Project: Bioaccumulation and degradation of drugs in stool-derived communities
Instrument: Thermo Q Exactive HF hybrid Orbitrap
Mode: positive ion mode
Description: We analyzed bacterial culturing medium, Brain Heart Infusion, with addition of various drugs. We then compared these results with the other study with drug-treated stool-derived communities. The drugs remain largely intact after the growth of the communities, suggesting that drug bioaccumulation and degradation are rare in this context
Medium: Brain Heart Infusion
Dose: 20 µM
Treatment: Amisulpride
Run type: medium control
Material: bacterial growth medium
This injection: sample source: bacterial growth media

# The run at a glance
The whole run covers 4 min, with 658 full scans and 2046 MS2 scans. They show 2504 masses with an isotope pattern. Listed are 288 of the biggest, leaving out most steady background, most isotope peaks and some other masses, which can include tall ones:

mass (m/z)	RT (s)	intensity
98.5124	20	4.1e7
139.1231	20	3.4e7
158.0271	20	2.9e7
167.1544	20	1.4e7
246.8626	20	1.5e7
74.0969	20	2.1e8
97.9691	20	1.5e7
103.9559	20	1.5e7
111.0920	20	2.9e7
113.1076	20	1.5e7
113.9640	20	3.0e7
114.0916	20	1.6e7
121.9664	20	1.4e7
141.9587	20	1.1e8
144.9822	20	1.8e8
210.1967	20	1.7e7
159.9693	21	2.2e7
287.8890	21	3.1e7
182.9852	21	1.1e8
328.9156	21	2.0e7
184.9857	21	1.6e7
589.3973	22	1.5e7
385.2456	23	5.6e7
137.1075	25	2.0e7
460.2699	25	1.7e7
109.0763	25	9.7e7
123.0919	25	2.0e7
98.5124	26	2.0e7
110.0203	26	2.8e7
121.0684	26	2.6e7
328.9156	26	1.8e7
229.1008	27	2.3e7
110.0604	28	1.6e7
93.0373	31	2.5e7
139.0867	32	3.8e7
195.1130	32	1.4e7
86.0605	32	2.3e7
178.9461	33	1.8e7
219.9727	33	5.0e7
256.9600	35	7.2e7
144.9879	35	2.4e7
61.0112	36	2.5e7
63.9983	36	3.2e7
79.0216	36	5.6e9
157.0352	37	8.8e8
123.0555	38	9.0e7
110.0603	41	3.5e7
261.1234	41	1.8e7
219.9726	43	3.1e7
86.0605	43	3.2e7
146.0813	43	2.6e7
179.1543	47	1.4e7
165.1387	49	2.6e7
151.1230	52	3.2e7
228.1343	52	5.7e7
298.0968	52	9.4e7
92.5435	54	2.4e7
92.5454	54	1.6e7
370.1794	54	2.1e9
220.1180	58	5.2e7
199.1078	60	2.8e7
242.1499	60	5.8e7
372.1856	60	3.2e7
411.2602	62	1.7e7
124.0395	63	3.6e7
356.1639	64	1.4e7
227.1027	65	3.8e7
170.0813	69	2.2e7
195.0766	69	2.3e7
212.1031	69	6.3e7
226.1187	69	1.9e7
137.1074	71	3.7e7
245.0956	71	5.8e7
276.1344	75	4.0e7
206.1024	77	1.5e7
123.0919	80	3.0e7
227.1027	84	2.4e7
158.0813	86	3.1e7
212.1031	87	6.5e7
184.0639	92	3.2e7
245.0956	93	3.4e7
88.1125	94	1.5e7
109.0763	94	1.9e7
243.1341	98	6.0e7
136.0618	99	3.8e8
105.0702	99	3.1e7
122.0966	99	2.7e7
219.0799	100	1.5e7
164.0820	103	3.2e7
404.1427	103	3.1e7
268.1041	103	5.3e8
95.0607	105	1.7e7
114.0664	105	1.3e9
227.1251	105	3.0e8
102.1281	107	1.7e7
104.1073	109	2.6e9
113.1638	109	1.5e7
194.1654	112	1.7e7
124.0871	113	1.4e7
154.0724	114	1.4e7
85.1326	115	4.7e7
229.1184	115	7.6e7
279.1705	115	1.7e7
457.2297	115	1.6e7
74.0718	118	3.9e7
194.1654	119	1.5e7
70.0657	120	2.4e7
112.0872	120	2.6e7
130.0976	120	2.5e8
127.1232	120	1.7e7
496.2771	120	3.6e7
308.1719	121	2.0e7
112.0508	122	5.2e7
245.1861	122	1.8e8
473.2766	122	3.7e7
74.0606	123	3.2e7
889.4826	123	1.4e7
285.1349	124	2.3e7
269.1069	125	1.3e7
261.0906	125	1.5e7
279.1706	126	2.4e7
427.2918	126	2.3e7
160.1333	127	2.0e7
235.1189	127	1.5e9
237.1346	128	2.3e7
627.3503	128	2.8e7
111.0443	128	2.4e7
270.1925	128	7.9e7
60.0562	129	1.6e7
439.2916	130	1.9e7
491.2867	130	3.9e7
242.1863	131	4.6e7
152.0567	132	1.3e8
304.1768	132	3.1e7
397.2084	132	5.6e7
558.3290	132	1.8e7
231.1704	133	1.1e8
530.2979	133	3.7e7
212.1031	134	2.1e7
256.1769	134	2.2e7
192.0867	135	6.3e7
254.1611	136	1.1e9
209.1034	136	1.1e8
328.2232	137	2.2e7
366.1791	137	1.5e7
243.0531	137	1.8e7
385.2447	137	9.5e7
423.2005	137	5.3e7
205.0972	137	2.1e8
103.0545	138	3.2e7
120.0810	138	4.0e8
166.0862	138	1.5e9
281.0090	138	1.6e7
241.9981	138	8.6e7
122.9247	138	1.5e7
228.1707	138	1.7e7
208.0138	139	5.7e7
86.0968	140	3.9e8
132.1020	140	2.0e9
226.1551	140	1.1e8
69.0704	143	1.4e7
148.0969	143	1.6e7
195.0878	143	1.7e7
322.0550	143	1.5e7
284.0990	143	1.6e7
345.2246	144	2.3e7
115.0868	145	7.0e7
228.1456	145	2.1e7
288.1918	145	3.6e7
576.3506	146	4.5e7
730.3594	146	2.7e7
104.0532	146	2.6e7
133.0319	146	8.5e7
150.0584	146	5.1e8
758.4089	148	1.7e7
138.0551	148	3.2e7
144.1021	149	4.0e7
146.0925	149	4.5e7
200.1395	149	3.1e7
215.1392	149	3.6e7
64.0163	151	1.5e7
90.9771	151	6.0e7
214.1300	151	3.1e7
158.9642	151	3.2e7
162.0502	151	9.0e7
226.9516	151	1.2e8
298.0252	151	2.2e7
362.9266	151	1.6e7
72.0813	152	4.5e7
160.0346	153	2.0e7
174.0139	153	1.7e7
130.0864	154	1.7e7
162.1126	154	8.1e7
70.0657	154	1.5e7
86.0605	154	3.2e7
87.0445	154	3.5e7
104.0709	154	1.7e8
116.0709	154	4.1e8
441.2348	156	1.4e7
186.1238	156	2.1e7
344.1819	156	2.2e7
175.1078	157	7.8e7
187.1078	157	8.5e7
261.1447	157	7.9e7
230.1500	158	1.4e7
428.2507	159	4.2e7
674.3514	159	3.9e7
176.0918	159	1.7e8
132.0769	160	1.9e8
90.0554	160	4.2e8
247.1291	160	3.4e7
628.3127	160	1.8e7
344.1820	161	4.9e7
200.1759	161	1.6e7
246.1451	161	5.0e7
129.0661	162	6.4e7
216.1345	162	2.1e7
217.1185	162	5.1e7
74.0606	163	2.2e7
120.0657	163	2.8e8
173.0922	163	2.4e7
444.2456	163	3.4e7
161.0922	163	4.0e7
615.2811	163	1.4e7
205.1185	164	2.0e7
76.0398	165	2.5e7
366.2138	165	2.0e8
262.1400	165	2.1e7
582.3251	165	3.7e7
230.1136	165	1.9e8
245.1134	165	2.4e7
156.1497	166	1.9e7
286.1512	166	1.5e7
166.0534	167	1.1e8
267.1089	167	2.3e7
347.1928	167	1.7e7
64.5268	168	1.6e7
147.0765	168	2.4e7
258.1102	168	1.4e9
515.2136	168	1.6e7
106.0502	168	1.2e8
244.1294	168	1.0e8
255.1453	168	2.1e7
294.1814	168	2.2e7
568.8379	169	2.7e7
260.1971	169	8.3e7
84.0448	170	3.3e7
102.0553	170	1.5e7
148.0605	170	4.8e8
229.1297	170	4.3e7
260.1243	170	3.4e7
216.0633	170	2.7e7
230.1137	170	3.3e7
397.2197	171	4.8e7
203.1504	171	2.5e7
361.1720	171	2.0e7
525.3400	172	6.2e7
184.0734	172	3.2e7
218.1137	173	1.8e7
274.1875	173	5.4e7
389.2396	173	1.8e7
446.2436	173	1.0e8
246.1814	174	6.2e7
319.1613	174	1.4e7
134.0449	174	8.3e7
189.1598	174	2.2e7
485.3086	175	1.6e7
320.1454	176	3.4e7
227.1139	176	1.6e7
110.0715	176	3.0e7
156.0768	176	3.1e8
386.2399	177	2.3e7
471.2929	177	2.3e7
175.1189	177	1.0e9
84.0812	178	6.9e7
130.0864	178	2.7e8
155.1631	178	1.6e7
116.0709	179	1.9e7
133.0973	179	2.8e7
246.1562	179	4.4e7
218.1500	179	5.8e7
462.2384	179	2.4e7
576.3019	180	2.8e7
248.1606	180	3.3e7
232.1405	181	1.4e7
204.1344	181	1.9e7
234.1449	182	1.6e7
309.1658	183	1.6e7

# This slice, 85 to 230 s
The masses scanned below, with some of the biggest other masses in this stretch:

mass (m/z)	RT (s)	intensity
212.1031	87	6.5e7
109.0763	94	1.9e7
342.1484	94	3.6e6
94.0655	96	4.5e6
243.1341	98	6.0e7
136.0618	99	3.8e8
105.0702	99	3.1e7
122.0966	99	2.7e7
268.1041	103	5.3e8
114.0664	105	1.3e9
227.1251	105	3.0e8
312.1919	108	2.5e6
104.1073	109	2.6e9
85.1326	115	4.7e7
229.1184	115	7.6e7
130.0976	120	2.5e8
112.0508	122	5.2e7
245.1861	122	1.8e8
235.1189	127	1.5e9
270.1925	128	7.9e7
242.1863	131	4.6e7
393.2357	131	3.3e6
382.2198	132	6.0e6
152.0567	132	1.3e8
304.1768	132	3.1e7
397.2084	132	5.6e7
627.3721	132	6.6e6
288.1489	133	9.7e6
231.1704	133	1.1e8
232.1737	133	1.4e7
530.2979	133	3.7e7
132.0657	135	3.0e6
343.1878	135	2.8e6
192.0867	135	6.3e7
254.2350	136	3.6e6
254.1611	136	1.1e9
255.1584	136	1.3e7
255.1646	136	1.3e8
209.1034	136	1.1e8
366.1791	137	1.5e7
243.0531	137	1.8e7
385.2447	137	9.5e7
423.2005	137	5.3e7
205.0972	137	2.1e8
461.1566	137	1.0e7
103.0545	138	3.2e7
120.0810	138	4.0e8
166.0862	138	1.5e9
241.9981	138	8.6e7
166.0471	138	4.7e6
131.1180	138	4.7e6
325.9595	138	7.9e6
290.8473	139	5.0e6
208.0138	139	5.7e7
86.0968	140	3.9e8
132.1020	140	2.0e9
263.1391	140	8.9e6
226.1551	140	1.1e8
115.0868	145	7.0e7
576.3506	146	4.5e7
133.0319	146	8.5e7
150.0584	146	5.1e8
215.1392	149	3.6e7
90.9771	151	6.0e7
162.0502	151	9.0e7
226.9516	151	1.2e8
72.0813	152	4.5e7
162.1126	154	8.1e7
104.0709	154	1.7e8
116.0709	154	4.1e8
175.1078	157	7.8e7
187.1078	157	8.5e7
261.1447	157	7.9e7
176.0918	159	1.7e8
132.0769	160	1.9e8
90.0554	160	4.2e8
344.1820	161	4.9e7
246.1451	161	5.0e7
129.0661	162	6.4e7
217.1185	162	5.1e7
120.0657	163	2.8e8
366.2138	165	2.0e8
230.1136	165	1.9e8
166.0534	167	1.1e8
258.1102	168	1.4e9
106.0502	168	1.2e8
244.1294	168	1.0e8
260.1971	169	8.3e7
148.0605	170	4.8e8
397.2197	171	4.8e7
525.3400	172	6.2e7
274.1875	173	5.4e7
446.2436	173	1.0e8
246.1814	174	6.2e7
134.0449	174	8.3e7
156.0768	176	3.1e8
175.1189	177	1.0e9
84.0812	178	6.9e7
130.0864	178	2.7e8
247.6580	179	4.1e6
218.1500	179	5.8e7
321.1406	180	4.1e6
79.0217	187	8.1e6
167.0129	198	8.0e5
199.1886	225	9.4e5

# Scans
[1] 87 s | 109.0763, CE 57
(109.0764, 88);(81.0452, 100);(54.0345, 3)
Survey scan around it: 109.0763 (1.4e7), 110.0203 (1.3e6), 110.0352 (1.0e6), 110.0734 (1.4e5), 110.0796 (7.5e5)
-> Composition C6H9N2+; not identified further.
Assigned peaks:
109.0764 precursor
81.0452 C4H5N2+ (loss of C2H4)
Candidates for C6H9N2 [M]+, with the chance of each:
0.11 1-ethylpyrazin-1-ium, CC[n+]1ccncc1
0.89 other

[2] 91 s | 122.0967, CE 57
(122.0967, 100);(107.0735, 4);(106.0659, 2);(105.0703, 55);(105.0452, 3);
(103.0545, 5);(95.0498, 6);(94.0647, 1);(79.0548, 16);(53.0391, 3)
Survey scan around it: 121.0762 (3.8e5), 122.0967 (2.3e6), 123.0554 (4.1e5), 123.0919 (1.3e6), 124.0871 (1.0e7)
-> [M+H]+ of Phenethylamine (C8H11N); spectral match. NCCc1ccccc1 Ambiguous: 3,4-Dimethylaniline (Cc1ccc(N)cc1C) fits too. Compound class: Benzene and substituted derivatives.
Assigned peaks:
122.0967 precursor
105.0703 C8H9+ (loss of NH3)
79.0548 C6H7+ (loss of C2H5N)
53.0391 C4H5+ (loss of C4H7N)

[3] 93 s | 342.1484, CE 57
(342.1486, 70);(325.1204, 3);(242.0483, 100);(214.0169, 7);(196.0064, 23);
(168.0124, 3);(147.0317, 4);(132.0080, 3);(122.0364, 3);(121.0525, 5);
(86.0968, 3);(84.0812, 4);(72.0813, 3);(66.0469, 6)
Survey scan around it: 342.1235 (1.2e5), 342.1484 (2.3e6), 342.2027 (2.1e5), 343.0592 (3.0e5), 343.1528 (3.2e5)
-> [M+H]+ of C15H23N3O4S, probably CCS(=O)(=O)c1cc(C(=O)NCC2CCCN2)c(OC)cc1N.
Assigned peaks:
342.1486 precursor
242.0483 C10H12NO4S+ (*C(=O)c1cc(S(=O)(=O)CC)c(N)cc1OC)
214.0169 C8H8NO4S+ (loss of C7H16N2)
196.0064 C8H6NO3S+ (loss of C7H18N2O)
84.0812 C5H10N+ (*CC1CCCN1)
Candidates for C15H23N3O4S [M+H]+, with the chance of each:
0.80 CCS(=O)(=O)c1cc(C(=O)NCC2CCCN2)c(OC)cc1N
0.20 other

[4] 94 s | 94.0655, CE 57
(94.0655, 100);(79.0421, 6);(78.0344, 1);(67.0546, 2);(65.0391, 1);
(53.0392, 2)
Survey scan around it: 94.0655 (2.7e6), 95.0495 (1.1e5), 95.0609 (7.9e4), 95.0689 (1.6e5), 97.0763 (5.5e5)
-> Composition C6H8N+; not identified further. Likely class: Pyridines and derivatives.
Assigned peaks:
94.0655 precursor
79.0421 C5H5N+•
78.0344 C5H4N+ (loss of CH4)
67.0546 C5H7+ (loss of HCN)
65.0391 C5H5+ (loss of CH3N)
53.0392 C4H5+ (loss of C2H3N)

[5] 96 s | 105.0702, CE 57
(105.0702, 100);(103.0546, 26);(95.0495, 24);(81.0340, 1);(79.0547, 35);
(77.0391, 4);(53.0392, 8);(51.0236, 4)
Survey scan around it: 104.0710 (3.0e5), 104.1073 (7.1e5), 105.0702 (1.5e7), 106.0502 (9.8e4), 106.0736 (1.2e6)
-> Elutes with scan 2, and together they fit one molecule, C8H11N, as [M+H]+ there and [M+H-NH3]+ here. So this ion is probably C8H9+.
Assigned peaks:
105.0702 precursor
79.0547 C6H7+ (loss of C2H2)
77.0391 C6H5+ (loss of C2H4)
53.0392 C4H5+ (loss of C4H4)
51.0236 C4H3+ (loss of C4H6)

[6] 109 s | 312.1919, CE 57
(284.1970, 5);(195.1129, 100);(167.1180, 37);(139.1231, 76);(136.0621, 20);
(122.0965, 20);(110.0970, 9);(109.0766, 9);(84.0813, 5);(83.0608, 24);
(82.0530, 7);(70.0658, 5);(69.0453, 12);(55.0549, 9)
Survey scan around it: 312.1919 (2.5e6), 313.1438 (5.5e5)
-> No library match. Formula candidates: C15H26N3O4+, score 0.60. If right, neutral C15H25N3O4, [M+H]+. If C15H26N3O4+: fragment formulas: 284.1970 C14H26N3O3+, 195.1129 C10H15N2O2+, 167.1180 C9H15N2O+, 139.1231 C8H15N2+, 122.0965 C8H12N+, 110.0970 C7H12N+, 109.0766 C6H9N2+, 84.0813 C5H10N+, 83.0608 C4H7N2+, 70.0658 C4H8N+, 69.0453 C3H5N2+, 55.0549 C4H7+.

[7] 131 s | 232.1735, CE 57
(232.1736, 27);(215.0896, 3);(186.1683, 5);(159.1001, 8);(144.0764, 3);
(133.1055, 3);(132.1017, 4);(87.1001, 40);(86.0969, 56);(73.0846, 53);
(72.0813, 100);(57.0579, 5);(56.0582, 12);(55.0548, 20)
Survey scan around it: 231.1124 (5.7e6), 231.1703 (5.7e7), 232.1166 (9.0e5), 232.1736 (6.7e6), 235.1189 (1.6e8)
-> Tentatively H-Ile-Val-OH, CCC(C)C(N)C(=O)NC(C(=O)O)C(C)C or a related isomer (C11H22N2O3, [M+H]+). Likely class: Carboxylic acids and derivatives. The selected precursor is its M+1 isotope peak.

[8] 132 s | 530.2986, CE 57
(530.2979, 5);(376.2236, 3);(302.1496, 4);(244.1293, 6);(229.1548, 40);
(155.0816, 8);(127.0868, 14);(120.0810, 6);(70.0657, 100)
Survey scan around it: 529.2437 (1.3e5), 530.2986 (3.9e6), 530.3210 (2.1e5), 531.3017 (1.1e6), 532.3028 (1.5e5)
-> Tentatively CCC(C)C(NC(=O)C1CCCN1C(=O)CNC(=O)C1CCCN1C(=O)C(N)Cc1ccccc1)C(=O)O or a related isomer (C27H39N5O6, [M+H]+). Likely class: Polypeptides.
Assigned peaks:
530.2979 precursor
244.1293 C10H18N3O4+
229.1548 C11H21N2O3+
155.0816 C7H11N2O2+
127.0868 C6H11N2O+
120.0810 C8H10N+
70.0657 C4H8N+
Candidates for C27H39N5O6 [M+H]+, with the chance of each:
0.40 CCC(C)C(NC(=O)C1CCCN1C(=O)CNC(=O)C1CCCN1C(=O)C(N)Cc1ccccc1)C(=O)O
0.04 CC(C)CC(NC(=O)C1CCCN1C(=O)CNC(=O)C1CCCN1C(=O)C(N)Cc1ccccc1)C(=O)O (in silico)
0.56 other

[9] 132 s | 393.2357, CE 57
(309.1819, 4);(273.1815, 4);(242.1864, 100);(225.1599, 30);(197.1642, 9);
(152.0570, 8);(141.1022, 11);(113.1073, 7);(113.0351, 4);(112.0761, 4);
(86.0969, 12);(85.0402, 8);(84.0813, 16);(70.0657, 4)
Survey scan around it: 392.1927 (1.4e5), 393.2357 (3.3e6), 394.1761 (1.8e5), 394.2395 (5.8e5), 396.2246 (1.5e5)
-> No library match. No formula scored well. Small ions: 113.1073 C6H13N2+, 86.0969 C5H12N+, 85.0402 C3H5N2O+, 84.0813 C5H10N+. Commonly read as 84.0813 (lysine or pipecolate immonium), though other structures fit.

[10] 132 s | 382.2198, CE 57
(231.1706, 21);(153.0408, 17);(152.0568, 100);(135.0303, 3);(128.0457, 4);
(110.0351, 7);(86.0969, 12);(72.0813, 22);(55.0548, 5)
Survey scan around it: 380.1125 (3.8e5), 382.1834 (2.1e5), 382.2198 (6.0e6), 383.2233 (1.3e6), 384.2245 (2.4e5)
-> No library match. No formula scored well. Small ions: 110.0351 C4H4N3O+, 86.0969 C5H12N+, 72.0813 C4H10N+.

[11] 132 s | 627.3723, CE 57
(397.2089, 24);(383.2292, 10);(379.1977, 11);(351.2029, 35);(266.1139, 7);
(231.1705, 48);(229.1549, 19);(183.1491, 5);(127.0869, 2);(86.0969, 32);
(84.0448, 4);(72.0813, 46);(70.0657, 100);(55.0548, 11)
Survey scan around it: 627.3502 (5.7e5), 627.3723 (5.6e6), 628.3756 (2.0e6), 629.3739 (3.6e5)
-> Ion formula probably C29H51N6O9+. This spectrum alone may not be enough to confirm it.
Assigned peaks:
397.2089 C18H29N4O6+
266.1139 C12H16N3O4+
231.1705 C11H23N2O3+
229.1549 C11H21N2O3+
183.1491 C10H19N2O+
86.0969 C5H12N+
72.0813 C4H10N+
70.0657 C4H8N+
55.0548 C4H7+
Candidates for C29H50N6O9 [M+H]+, with the chance of each:
0.16 CCC(C)C(NC(=O)C1CCCN1C(=O)C(N)C(C)C)C(=O)NC(C(=O)N1CCCC1C(=O)NC(C(=O)O)C(C)O)C(C)O
0.84 other

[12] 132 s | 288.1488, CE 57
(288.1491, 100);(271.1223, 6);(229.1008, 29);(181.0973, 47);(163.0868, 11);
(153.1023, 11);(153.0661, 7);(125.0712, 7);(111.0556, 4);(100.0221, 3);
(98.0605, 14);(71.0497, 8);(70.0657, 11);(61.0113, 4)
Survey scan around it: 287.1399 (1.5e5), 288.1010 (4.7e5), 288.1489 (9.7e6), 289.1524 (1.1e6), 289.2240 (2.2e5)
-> Ion C11H22N5O2S+, likely [M+H]+ of C11H21N5O2S; structure open.
Assigned peaks:
288.1491 precursor
271.1223 C11H19N4O2S+ (loss of NH3)
229.1008 C10H17N2O2S+ (loss of CH5N3)
181.0973 C9H13N2O2+ (loss of C2H9N3S)
163.0868 C9H11N2O+
153.1023 C8H13N2O+ (loss of C3H9N3OS)
153.0661 C7H9N2O2+ (loss of C4H13N3S)
125.0712 C6H9N2O+ (loss of C5H13N3OS)
111.0556 C5H7N2O+ (loss of C6H15N3OS)
100.0221 C4H6NS+ (loss of C7H16N4O2)
98.0605 C5H8NO+ (loss of C6H14N4OS)
71.0497 C4H7O+
70.0657 C4H8N+
61.0113 C2H5S+
Candidates for C11H21N5O2S [M+H]+, with the chance of each:
0.18 CSCCC1NC(=O)C(CCCNC(=N)N)NC1=O (in silico)
0.82 other

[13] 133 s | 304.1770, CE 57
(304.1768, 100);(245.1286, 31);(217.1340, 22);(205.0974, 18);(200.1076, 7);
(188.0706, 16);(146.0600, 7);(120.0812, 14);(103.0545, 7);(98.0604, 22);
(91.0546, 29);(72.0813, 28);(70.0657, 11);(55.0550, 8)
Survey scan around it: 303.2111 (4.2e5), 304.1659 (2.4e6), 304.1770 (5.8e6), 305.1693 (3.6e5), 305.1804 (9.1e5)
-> [M+H]+ of C15H21N5O2; probably N=C(N)NCCCC1NC(=O)C(Cc2ccccc2)NC1=O or a near isomer. Likely class: Carboxylic acids and derivatives.
Assigned peaks:
304.1768 precursor
245.1286 C14H17N2O2+ (loss of CH5N3)
217.1340 C13H17N2O+ (loss of C2H5N3O)
205.0974 C11H13N2O2+ (loss of C4H9N3)
200.1076 C13H14NO+ (loss of C2H8N4O)
188.0706 C11H10NO2+ (loss of C4H12N4)
146.0600 C9H8NO+ (loss of C6H14N4O)
120.0812 C8H10N+ (loss of C7H12N4O2)
103.0545 C8H7+
98.0604 C5H8NO+
91.0546 C7H7+
72.0813 C4H10N+
70.0657 C4H8N+
55.0550 C4H7+

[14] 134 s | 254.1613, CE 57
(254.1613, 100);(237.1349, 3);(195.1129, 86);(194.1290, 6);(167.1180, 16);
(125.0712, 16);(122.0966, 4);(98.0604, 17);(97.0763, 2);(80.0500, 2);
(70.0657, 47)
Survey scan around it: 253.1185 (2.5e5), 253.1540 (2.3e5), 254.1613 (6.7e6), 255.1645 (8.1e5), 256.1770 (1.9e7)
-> Tentatively Verpacamide A, NC(N)=NCCCC1NC(=O)C2CCCN2C1=O or a related isomer (C11H19N5O2, [M+H]+). Likely class: Carboxylic acids and derivatives.
Assigned peaks:
254.1613 precursor
195.1129 C10H15N2O2+ (loss of CH5N3)
194.1290 C10H16N3O+ (loss of CH4N2O)
167.1180 C9H15N2O+ (loss of C2H5N3O)
125.0712 C6H9N2O+ (loss of C5H11N3O)
122.0966 C8H12N+ (loss of C3H8N4O2)
98.0604 C5H8NO+ (loss of C6H12N4O)
70.0657 C4H8N+ (loss of C7H12N4O2)

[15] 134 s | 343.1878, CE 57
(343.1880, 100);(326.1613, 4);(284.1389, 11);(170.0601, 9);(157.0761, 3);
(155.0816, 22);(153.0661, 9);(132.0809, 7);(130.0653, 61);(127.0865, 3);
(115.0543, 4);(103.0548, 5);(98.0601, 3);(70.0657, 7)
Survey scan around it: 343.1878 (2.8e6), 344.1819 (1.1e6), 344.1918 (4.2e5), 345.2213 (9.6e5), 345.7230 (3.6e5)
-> Tentatively NC(N)=NCCCC1NC(=O)C(Cc2c[nH]c3ccccc23)NC1=O or a related isomer (C17H22N6O2, [M+H]+). Likely class: Indoles and derivatives.
Assigned peaks:
343.1880 precursor
326.1613 C17H20N5O2+ (loss of NH3)
284.1389 C14H16N6O+•
170.0601 C11H8NO+ (loss of C6H15N5O)
157.0761 C10H9N2+ (loss of C7H14N4O2)
155.0816 C7H11N2O2+ (loss of C10H12N4)
153.0661 C7H9N2O2+ (loss of C10H14N4)
132.0809 C9H10N+
130.0653 C9H8N+
127.0865 C6H11N2O+
115.0543 C9H7+
103.0548 C8H7+
98.0601 C5H8NO+
70.0657 C4H8N+

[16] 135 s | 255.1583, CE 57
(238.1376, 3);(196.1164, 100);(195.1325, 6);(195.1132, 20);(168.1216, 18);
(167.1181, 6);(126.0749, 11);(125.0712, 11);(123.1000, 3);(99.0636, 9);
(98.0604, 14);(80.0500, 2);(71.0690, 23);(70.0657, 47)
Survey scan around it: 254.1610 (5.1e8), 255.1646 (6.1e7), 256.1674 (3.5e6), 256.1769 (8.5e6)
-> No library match. No formula scored well. Small ions: 70.0657 C4H8N+. Commonly read as 70.0657 (proline immonium), though other structures fit. The spectrum may be mixed.

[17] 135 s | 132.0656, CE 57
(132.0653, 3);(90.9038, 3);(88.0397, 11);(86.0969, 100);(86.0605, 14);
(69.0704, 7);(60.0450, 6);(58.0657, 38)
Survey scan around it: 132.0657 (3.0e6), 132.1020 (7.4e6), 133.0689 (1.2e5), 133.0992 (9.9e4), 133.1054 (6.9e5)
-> Ion formula probably C5H10NO3+. Possibly formed in the source. Much of the strong signal is not assigned to this ion. The spectrum may be mixed.

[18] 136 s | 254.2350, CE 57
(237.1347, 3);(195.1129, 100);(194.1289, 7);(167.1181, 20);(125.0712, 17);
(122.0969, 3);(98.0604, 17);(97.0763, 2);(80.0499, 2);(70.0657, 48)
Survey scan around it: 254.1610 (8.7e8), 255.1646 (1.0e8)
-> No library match. No formula scored well. The spectrum may be mixed.

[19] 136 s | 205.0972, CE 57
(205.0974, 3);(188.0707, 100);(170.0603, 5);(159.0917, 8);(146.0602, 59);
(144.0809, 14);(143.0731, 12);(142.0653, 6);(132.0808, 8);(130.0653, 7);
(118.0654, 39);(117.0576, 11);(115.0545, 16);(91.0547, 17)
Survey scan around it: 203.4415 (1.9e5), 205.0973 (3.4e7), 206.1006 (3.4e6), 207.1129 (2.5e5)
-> [M+H]+ of Tryptophan (C11H12N2O2); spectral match. NC(Cc1c[nH]c2ccccc12)C(=O)O.
Assigned peaks:
205.0974 precursor
188.0707 C11H10NO2+ (loss of NH3)
170.0603 C11H8NO+ (loss of H2O + NH3)
159.0917 C10H11N2+ tryptophan immonium
146.0602 C9H8NO+ (loss of C2H5NO)
144.0809 C10H10N+ (loss of CH3NO2)
143.0731 C10H9N+•
142.0653 C10H8N+ (loss of CH5NO2)
132.0808 C9H10N+ (*Cc1c[nH]c2ccccc12)
130.0653 C9H8N+ indolylmethyl (quinolinium)
118.0654 C8H8N+ (*c1c[nH]c2ccccc12)
117.0576 C8H7N+•
115.0545 C9H7+ (loss of C2H6N2O2)
91.0547 C7H7+ (loss of C4H6N2O2)

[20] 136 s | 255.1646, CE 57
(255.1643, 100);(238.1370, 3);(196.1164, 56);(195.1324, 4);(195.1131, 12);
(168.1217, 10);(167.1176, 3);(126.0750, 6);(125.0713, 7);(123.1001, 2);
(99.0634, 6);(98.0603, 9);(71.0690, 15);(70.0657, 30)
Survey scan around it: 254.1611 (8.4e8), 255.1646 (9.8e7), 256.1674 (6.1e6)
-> Composition C11H20N5O2+; not identified further. The selected precursor is its M+1 isotope peak.

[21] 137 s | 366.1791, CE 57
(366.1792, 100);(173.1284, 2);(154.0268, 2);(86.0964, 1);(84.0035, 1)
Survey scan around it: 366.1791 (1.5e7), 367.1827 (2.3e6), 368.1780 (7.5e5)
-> Tentatively Leu-Val-Pro, CC(C)CC(N)C(=O)NC(C(=O)N1CCCC1C(=O)O)C(C)C or a related isomer (C16H29N3O4, [M+K]+). Likely class: Carboxylic acids and derivatives. This ion alone may not settle the call.
Assigned peaks:
366.1792 precursor
173.1284 C8H17N2O2+ (loss of C8H12KNO2)
154.0268 C5H9KNO2+
86.0964 C5H12N+

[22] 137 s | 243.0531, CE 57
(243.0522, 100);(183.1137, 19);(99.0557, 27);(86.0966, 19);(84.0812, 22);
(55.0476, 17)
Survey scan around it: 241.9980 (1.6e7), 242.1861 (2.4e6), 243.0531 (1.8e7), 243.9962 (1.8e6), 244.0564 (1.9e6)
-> Comes out with scan 19, and the two masses fit one molecule, C11H12N2O2, as [M+H]+ there and [M+K]+ here. So this ion is probably C11H12KN2O2+.

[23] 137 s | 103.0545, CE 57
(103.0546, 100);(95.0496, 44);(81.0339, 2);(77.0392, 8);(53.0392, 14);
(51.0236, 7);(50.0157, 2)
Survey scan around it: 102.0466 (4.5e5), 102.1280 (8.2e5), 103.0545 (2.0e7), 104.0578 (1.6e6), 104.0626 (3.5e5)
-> Composition C8H7+; not identified further.

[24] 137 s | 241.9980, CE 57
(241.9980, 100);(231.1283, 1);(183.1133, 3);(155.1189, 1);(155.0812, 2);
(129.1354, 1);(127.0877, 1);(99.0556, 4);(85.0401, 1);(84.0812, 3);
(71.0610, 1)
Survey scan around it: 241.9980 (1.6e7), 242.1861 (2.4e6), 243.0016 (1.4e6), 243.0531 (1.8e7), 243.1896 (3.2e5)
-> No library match. No formula scored well.

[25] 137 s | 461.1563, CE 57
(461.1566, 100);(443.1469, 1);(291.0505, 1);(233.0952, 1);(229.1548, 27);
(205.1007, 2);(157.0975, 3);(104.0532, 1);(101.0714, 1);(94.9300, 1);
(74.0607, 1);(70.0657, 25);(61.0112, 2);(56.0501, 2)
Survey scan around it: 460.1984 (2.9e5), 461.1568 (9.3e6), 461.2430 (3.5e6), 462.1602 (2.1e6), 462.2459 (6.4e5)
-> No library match. Formula candidates: C23H29N2O4S2+, score 0.38; C15H25N8O7S+, score 0.12. Small ions: 157.0975 C7H13N2O2+, 101.0714 C4H9N2O+, 70.0657 C4H8N+, 56.0501 C3H6N+. Commonly read as 70.0657 (proline immonium), though other structures fit.

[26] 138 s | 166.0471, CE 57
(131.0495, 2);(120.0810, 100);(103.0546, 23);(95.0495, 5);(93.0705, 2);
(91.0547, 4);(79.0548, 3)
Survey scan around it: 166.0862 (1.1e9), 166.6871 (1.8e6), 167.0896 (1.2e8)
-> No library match. No formula scored well. The spectrum may be mixed.

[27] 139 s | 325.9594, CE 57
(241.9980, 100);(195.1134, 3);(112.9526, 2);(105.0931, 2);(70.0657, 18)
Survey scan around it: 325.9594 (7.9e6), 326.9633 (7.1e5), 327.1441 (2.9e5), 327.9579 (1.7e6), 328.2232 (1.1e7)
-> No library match. Formula candidates: C6H11KNO8P2+, score 0.59. If right, neutral C6H11NO8P2, [M+K]+. If C6H11KNO8P2+: fragment formulas: 241.9980 C5H10NO6P2+, 70.0657 C4H8N+.

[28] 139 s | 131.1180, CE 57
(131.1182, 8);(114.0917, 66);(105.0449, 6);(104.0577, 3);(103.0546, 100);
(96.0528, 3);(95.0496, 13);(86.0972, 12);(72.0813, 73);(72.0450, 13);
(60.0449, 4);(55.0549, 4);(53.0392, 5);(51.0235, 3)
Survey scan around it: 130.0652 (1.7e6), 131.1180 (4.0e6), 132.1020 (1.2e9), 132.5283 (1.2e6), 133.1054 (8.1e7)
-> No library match. No formula scored well. Precursor loses NH3 to 114.0917, CH3NO to 86.0972, C3H9N to 72.0450. Small ions: 114.0917 C6H12NO+, 86.0972 C5H12N+, 72.0813 C4H10N+, 72.0450 C3H6NO+.

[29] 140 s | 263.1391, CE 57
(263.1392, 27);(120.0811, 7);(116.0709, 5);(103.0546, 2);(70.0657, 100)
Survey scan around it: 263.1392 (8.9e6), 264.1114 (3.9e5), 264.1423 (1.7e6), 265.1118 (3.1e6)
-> Tentatively Prolylyphenylalanine, O=C(O)C(Cc1ccccc1)NC(=O)C1CCCN1 or a related isomer (C14H18N2O3, [M+H]+). Likely class: Carboxylic acids and derivatives.
Assigned peaks:
263.1392 precursor
120.0811 C8H10N+ (loss of C6H9NO3)
116.0709 C5H10NO2+ (loss of C9H9NO)
70.0657 C4H8N+ (loss of C10H11NO3)

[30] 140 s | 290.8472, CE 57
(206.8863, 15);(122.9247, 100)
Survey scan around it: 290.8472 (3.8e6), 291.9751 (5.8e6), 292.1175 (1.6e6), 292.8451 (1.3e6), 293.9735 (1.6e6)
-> Reads as inorganic or metal-containing ion.

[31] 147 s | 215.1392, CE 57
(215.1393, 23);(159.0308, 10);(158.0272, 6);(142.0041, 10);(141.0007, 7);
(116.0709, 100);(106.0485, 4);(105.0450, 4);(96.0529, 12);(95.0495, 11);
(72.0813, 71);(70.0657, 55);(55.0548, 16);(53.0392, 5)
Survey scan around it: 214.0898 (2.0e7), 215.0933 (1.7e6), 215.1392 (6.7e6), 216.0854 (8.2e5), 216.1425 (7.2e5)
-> Tentatively Valylproline, CC(C)C(N)C(=O)N1CCCC1C(=O)O or a related isomer (C10H18N2O3, [M+H]+). Likely class: Carboxylic acids and derivatives.
Assigned peaks:
215.1393 precursor
116.0709 C5H10NO2+ (loss of C5H9NO)
95.0495 C6H7O+ (loss of C4H12N2O2)
72.0813 C4H10N+ (loss of C6H9NO3)
70.0657 C4H8N+ (loss of C6H11NO3)
55.0548 C4H7+ (loss of C6H12N2O3)
53.0392 C4H5+ (loss of C6H14N2O3)

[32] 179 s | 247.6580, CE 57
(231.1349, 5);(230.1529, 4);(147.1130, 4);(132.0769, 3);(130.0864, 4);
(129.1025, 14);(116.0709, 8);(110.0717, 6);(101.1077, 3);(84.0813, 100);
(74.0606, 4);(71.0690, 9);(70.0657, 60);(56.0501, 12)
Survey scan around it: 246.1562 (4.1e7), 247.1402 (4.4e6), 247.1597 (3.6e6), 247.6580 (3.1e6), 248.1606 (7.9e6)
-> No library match. No formula scored well. The spectrum may be mixed.

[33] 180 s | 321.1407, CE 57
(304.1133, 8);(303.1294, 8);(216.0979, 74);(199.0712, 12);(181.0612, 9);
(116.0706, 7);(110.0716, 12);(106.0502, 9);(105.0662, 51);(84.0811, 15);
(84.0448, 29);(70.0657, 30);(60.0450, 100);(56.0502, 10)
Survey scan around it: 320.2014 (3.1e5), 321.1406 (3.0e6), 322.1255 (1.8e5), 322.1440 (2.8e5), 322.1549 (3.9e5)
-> Tentatively Ser-Gln-Ser, NC(=O)CCC(NC(=O)C(N)CO)C(=O)NC(CO)C(=O)O or a related isomer (C11H20N4O7, [M+H]+).
Assigned peaks:
216.0979 C8H14N3O4+ (loss of C3H7NO3)
199.0712 C8H11N2O4+ (loss of C3H10N2O3)
181.0612 C8H9N2O3+
116.0706 C5H10NO2+
110.0716 C5H8N3+
106.0502 C3H8NO3+
105.0662 C3H9N2O2+
84.0811 C5H10N+
84.0448 C4H6NO+
70.0657 C4H8N+
60.0450 C2H6NO+
56.0502 C3H6N+
Candidates for C11H20N4O7 [M+H]+, with the chance of each:
0.41 Ser-Gln-Ser, NC(=O)CCC(NC(=O)C(N)CO)C(=O)NC(CO)C(=O)O
0.59 other

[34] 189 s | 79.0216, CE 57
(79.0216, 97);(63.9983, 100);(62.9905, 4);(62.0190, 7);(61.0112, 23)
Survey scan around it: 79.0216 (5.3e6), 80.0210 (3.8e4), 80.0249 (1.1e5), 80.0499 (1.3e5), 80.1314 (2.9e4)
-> Best structure, with high confidence: Dimethyl sulfoxide, C[S+](C)[O-] (C2H6OS, [M+H]+).
Assigned peaks:
79.0216 precursor
62.9905 CH3OS+ (loss of CH4)
61.0112 C2H5S+ (loss of H2O)
Candidates for C2H6OS [M+H]+, with the chance of each:
0.90 Dimethyl sulfoxide, C[S+](C)[O-]
0.10 other

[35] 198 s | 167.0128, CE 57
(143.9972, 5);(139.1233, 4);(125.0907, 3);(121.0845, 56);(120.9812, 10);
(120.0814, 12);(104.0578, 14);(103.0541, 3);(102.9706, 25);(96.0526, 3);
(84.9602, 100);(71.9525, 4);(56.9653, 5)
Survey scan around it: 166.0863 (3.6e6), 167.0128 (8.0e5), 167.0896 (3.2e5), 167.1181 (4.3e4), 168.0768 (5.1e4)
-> Reads as inorganic or metal-containing ion. This scan alone may not settle the call.

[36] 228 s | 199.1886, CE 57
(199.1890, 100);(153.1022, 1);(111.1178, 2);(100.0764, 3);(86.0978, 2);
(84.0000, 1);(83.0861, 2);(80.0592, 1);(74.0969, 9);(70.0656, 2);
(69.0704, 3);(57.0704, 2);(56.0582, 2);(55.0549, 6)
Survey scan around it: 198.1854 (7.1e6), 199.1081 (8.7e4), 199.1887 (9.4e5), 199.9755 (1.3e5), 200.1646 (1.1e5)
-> [M+H]+ of C12H23NO, probably Azacyclotridecan-2-one, O=C1CCCCCCCCCCCN1. The selected precursor is its M+1 isotope peak.

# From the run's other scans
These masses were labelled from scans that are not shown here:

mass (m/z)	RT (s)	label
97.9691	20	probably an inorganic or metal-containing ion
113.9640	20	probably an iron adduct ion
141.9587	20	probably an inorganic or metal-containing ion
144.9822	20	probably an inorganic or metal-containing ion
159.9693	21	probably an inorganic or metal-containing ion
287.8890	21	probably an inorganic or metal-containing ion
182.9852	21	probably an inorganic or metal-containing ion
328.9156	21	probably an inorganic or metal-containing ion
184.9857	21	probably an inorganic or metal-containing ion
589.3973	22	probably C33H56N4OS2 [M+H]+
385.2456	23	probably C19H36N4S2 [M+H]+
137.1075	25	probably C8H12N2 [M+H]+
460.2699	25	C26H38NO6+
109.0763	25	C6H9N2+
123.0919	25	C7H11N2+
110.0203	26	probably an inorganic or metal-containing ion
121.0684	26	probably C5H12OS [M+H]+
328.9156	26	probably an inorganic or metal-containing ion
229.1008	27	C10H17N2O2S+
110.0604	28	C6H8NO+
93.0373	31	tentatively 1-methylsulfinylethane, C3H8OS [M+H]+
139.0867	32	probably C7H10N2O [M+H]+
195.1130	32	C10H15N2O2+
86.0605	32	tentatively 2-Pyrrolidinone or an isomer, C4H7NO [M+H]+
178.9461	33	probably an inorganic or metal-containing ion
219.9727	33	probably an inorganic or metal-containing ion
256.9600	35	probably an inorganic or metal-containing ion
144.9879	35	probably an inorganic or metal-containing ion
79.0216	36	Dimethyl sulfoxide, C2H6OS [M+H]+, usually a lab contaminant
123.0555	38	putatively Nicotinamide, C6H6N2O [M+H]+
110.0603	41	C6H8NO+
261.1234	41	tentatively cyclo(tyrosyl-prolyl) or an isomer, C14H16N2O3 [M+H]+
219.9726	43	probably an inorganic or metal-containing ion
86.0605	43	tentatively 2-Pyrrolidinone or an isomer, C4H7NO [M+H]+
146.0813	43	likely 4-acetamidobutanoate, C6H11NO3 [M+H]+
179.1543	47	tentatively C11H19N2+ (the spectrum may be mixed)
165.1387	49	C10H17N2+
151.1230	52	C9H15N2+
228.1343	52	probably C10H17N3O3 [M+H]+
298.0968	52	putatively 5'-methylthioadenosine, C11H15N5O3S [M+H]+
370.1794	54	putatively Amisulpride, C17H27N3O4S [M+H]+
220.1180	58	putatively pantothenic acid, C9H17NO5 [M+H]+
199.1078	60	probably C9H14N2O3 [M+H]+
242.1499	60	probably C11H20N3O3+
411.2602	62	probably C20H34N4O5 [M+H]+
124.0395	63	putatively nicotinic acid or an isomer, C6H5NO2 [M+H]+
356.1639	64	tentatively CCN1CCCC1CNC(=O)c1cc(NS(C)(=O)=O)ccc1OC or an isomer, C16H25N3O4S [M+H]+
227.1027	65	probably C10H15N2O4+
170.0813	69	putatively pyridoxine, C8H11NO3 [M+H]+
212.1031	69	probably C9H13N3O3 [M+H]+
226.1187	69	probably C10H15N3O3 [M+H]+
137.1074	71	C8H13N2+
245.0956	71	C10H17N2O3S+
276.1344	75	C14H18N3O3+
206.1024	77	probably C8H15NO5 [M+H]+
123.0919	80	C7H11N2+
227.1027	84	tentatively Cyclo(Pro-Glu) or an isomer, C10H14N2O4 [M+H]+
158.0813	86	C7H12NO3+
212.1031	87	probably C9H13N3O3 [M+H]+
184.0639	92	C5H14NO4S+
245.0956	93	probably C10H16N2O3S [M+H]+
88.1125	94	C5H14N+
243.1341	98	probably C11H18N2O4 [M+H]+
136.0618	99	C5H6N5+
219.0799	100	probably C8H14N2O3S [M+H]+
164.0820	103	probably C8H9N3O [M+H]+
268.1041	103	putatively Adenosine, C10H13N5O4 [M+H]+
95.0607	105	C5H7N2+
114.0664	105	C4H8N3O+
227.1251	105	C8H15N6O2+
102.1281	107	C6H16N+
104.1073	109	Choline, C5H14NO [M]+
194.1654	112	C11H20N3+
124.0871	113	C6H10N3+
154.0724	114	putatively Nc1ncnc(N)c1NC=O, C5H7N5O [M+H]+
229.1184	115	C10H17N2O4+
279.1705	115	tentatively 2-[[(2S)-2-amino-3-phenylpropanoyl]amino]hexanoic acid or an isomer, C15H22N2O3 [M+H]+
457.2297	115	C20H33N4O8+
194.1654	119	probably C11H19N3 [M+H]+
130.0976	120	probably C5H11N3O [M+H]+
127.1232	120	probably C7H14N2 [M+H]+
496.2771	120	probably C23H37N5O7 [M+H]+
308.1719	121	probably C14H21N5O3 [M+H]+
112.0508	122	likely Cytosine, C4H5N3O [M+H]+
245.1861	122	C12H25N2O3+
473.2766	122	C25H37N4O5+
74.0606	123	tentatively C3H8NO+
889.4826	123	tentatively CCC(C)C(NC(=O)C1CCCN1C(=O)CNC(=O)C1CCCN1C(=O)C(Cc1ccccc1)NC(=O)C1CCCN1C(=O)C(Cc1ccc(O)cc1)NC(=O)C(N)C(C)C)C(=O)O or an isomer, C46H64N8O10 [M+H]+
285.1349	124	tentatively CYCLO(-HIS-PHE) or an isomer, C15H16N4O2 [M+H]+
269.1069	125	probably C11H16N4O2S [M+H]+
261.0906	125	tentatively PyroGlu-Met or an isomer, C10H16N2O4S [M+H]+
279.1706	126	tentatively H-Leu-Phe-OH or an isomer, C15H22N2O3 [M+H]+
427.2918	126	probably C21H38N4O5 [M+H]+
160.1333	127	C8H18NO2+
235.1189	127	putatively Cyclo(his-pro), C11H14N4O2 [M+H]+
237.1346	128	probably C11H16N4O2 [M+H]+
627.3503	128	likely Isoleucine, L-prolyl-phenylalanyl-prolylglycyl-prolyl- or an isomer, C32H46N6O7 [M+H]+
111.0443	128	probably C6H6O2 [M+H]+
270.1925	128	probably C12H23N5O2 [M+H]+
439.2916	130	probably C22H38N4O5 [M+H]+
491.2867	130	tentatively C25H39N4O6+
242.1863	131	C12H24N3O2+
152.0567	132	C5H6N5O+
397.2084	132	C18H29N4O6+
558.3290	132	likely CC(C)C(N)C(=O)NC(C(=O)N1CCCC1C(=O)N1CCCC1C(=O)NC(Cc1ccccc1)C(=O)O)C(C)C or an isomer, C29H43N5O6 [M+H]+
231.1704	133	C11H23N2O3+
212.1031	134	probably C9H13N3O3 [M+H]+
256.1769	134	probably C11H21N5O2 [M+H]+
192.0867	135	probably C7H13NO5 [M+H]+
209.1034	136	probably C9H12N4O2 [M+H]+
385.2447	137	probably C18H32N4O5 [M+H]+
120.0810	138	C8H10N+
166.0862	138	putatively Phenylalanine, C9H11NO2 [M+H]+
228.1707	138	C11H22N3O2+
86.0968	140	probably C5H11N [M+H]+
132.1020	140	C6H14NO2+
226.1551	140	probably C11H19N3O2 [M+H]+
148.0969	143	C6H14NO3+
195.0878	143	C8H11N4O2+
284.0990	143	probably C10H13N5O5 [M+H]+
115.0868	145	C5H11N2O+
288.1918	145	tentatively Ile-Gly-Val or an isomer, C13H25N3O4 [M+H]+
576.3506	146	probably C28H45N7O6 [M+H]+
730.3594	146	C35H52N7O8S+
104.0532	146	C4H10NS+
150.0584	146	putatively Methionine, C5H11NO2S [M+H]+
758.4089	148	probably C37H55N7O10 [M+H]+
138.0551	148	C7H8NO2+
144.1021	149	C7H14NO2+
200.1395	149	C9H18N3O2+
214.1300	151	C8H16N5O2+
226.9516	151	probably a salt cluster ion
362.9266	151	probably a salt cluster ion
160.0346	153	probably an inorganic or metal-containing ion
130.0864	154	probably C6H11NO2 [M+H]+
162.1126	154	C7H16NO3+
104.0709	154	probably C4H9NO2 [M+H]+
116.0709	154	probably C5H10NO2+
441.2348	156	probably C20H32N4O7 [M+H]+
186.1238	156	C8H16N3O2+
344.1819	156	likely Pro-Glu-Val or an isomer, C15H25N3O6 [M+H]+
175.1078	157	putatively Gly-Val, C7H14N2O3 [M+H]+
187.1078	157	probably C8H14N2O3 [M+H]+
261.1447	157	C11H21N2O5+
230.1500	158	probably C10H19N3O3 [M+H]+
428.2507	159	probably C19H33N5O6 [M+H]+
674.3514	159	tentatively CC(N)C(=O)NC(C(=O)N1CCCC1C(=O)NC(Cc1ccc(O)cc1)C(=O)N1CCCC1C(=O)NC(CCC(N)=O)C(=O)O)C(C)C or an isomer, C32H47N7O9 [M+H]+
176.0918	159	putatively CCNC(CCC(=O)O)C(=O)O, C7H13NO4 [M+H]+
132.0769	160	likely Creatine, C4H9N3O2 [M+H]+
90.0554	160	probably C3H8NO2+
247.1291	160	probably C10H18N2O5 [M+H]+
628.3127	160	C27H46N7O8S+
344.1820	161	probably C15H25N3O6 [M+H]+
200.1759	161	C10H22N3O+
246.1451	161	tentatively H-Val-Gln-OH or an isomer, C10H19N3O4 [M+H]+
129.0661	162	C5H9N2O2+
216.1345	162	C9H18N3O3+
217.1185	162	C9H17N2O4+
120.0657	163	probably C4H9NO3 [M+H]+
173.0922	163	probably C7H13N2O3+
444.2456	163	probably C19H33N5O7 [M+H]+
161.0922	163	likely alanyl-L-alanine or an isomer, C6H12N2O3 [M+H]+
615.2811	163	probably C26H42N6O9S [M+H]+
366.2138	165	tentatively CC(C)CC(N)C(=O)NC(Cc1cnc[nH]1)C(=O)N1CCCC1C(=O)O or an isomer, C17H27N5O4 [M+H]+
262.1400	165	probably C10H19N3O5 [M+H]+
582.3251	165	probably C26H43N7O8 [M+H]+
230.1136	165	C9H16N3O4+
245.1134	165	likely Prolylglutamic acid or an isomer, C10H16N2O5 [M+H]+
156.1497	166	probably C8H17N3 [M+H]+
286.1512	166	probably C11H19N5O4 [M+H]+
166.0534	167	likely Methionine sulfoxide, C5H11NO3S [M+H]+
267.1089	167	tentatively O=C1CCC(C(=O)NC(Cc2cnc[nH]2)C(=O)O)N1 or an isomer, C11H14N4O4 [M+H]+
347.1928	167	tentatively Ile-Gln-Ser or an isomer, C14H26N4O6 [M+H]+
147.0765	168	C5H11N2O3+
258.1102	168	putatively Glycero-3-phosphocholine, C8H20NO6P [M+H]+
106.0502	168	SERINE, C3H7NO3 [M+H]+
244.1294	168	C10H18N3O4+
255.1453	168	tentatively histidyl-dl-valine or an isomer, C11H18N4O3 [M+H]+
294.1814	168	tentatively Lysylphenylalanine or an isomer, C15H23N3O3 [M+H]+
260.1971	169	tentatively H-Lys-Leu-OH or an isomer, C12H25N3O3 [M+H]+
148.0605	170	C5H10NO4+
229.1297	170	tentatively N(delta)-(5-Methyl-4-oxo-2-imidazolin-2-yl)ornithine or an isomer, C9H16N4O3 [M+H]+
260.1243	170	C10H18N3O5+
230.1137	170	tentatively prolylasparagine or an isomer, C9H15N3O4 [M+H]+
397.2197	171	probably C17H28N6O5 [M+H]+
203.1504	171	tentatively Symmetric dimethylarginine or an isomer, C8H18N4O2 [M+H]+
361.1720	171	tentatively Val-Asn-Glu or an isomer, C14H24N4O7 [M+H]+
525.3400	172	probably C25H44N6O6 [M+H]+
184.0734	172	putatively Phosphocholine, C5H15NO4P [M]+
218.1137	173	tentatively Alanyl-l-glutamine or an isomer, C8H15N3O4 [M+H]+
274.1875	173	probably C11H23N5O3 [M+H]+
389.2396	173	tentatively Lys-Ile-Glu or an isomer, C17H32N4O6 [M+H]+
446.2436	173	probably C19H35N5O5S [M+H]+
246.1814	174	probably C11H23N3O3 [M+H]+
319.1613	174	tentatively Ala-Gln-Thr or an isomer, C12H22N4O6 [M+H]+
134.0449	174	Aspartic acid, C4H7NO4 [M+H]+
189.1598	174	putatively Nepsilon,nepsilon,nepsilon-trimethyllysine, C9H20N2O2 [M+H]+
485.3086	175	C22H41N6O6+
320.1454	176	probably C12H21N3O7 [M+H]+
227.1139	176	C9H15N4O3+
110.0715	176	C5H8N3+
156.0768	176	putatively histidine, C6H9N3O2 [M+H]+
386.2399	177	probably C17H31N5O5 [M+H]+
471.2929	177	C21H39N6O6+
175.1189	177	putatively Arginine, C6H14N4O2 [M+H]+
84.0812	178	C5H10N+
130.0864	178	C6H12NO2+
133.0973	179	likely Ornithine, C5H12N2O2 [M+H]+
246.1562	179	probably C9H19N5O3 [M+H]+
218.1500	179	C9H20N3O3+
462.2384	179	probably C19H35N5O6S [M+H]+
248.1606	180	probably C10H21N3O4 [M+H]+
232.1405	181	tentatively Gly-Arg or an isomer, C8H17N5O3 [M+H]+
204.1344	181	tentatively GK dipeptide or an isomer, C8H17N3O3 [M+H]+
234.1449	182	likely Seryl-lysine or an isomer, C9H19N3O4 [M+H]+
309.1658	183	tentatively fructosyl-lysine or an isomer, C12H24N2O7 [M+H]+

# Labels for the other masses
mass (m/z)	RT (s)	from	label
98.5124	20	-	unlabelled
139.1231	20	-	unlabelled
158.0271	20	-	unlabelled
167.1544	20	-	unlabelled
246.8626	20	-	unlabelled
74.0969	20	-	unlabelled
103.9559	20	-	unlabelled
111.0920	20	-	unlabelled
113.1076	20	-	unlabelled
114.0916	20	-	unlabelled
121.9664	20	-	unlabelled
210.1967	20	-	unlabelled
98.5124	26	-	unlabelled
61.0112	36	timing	probably [M+H-H2O]+ of the molecule that gives 79.0216 (Dimethyl sulfoxide), usually a lab contaminant
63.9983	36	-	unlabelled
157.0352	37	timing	probably [2M+H]+ of the molecule that gives 79.0216 (Dimethyl sulfoxide), usually a lab contaminant
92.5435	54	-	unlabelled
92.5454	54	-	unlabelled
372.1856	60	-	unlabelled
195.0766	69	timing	probably [M+H-NH3]+ of the molecule that gives 212.1031 (C9H13N3O3)
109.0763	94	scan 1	C6H9N2+
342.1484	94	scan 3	likely CCS(=O)(=O)c1cc(C(=O)NCC2CCCN2)c(OC)cc1N, C15H23N3O4S [M+H]+
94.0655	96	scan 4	C6H8N+
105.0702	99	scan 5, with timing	probably [M+H-NH3]+ of the molecule that gives 122.0966 (putatively Phenethylamine or an isomer)
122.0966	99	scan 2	putatively Phenethylamine or an isomer, C8H11N [M+H]+
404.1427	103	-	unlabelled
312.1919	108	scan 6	unlabelled
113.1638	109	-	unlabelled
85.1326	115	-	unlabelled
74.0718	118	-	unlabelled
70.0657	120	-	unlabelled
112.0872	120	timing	probably [M+H-H2O]+ of the molecule that gives 130.0976 (C5H11N3O)
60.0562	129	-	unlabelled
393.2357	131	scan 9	unlabelled
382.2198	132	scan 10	unlabelled
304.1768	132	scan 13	likely N=C(N)NCCCC1NC(=O)C(Cc2ccccc2)NC1=O or an isomer, C15H21N5O2 [M+H]+
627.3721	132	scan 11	tentatively C29H51N6O9+
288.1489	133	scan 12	probably C11H21N5O2S [M+H]+
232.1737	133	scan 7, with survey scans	probably an isotope peak of 231.1704
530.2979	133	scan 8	tentatively CCC(C)C(NC(=O)C1CCCN1C(=O)CNC(=O)C1CCCN1C(=O)C(N)Cc1ccccc1)C(=O)O or an isomer, C27H39N5O6 [M+H]+
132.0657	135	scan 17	tentatively C5H10NO3+ (the spectrum may be mixed)
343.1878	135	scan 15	tentatively NC(N)=NCCCC1NC(=O)C(Cc2c[nH]c3ccccc23)NC1=O or an isomer, C17H22N6O2 [M+H]+
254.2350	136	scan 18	unlabelled
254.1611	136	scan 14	tentatively Verpacamide A or an isomer, C11H19N5O2 [M+H]+
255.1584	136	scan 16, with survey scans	probably an isotope peak of 254.1611
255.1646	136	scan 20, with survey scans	probably an isotope peak of 254.1611
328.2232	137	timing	probably [M+H]+ of the molecule that gives 366.1791 (tentatively Leu-Val-Pro or an isomer)
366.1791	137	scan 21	tentatively Leu-Val-Pro or an isomer, C16H29N3O4 [M+K]+
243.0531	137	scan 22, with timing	probably [M+K]+ of the molecule that gives 205.0972 (putatively Tryptophan)
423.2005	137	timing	probably [M+K]+ of the molecule that gives 385.2447 (C18H32N4O5)
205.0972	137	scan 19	putatively Tryptophan, C11H12N2O2 [M+H]+
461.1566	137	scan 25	unlabelled
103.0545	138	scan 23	probably C8H7+
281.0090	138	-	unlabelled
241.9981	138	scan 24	unlabelled
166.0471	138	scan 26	unlabelled
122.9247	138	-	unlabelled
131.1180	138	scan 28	unlabelled
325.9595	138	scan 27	unlabelled
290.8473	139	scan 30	probably an inorganic or metal-containing ion
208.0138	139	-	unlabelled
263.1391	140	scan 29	tentatively Prolylyphenylalanine or an isomer, C14H18N2O3 [M+H]+
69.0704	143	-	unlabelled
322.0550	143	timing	probably [M+K]+ of the molecule that gives 284.0990 (C10H13N5O5)
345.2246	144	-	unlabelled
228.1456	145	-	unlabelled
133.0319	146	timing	probably [M+H-NH3]+ of the molecule that gives 150.0584 (putatively Methionine)
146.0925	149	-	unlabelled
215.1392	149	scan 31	tentatively Valylproline or an isomer, C10H18N2O3 [M+H]+
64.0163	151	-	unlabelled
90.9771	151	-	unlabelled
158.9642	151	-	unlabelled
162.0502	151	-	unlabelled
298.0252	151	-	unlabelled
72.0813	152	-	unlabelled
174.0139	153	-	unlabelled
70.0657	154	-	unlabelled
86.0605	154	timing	probably [M+H-H2O]+ of the molecule that gives 104.0709 (C4H9NO2)
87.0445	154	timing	probably [M+H-NH3]+ of the molecule that gives 104.0709 (C4H9NO2)
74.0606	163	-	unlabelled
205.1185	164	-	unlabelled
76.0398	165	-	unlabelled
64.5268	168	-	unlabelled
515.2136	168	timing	probably [2M+H]+ of the molecule that gives 258.1102 (putatively Glycero-3-phosphocholine)
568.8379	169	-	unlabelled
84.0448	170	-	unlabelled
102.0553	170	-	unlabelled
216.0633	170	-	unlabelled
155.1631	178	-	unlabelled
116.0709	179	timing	probably [M+H-NH3]+ of the molecule that gives 133.0973 (likely Ornithine)
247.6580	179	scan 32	unlabelled
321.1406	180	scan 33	tentatively Ser-Gln-Ser or an isomer, C11H20N4O7 [M+H]+
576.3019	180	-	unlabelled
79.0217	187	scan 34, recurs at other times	Dimethyl sulfoxide, C2H6OS [M+H]+, usually a lab contaminant (perhaps background, or a peak's tail)
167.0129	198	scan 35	probably an inorganic or metal-containing ion
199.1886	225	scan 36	perhaps an isotope peak of C12H24NO+

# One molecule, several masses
- At 36 s, 3 masses probably come from one molecule, Dimethyl sulfoxide (C2H6OS), usually a lab contaminant: 79.0216 [M+H]+, 61.0112 [M+H-H2O]+ and 157.0352 [2M+H]+.
- At 69 s, 2 masses probably come from one molecule, C9H13N3O3: 212.1031 [M+H]+ and 195.0766 [M+H-NH3]+.
- At 99 s, 2 masses probably come from one molecule, putatively Phenethylamine or an isomer (C8H11N): 122.0966 [M+H]+ and 105.0702 [M+H-NH3]+.
- At 120 s, 2 masses probably come from one molecule, C5H11N3O: 130.0976 [M+H]+ and 112.0872 [M+H-H2O]+.
- At 137 s, 2 masses probably come from one molecule, tentatively Leu-Val-Pro or an isomer (C16H29N3O4): 366.1791 [M+K]+ and 328.2232 [M+H]+.
- At 137 s, 2 masses probably come from one molecule, C18H32N4O5: 385.2447 [M+H]+ and 423.2005 [M+K]+.
- At 137 s, 2 masses probably come from one molecule, putatively Tryptophan (C11H12N2O2): 205.0972 [M+H]+ and 243.0531 [M+K]+.
- At 143 s, 2 masses probably come from one molecule, C10H13N5O5: 284.0990 [M+H]+ and 322.0550 [M+K]+.
- At 146 s, 2 masses probably come from one molecule, putatively Methionine (C5H11NO2S): 150.0584 [M+H]+ and 133.0319 [M+H-NH3]+.
- At 154 s, 3 masses probably come from one molecule, C4H9NO2: 104.0709 [M+H]+, 86.0605 [M+H-H2O]+ and 87.0445 [M+H-NH3]+.
- At 168 s, 2 masses probably come from one molecule, putatively Glycero-3-phosphocholine (C8H20NO6P): 258.1102 [M+H]+ and 515.2136 [2M+H]+.
- At 179 s, 2 masses probably come from one molecule, likely Ornithine (C5H12N2O2): 133.0973 [M+H]+ and 116.0709 [M+H-NH3]+.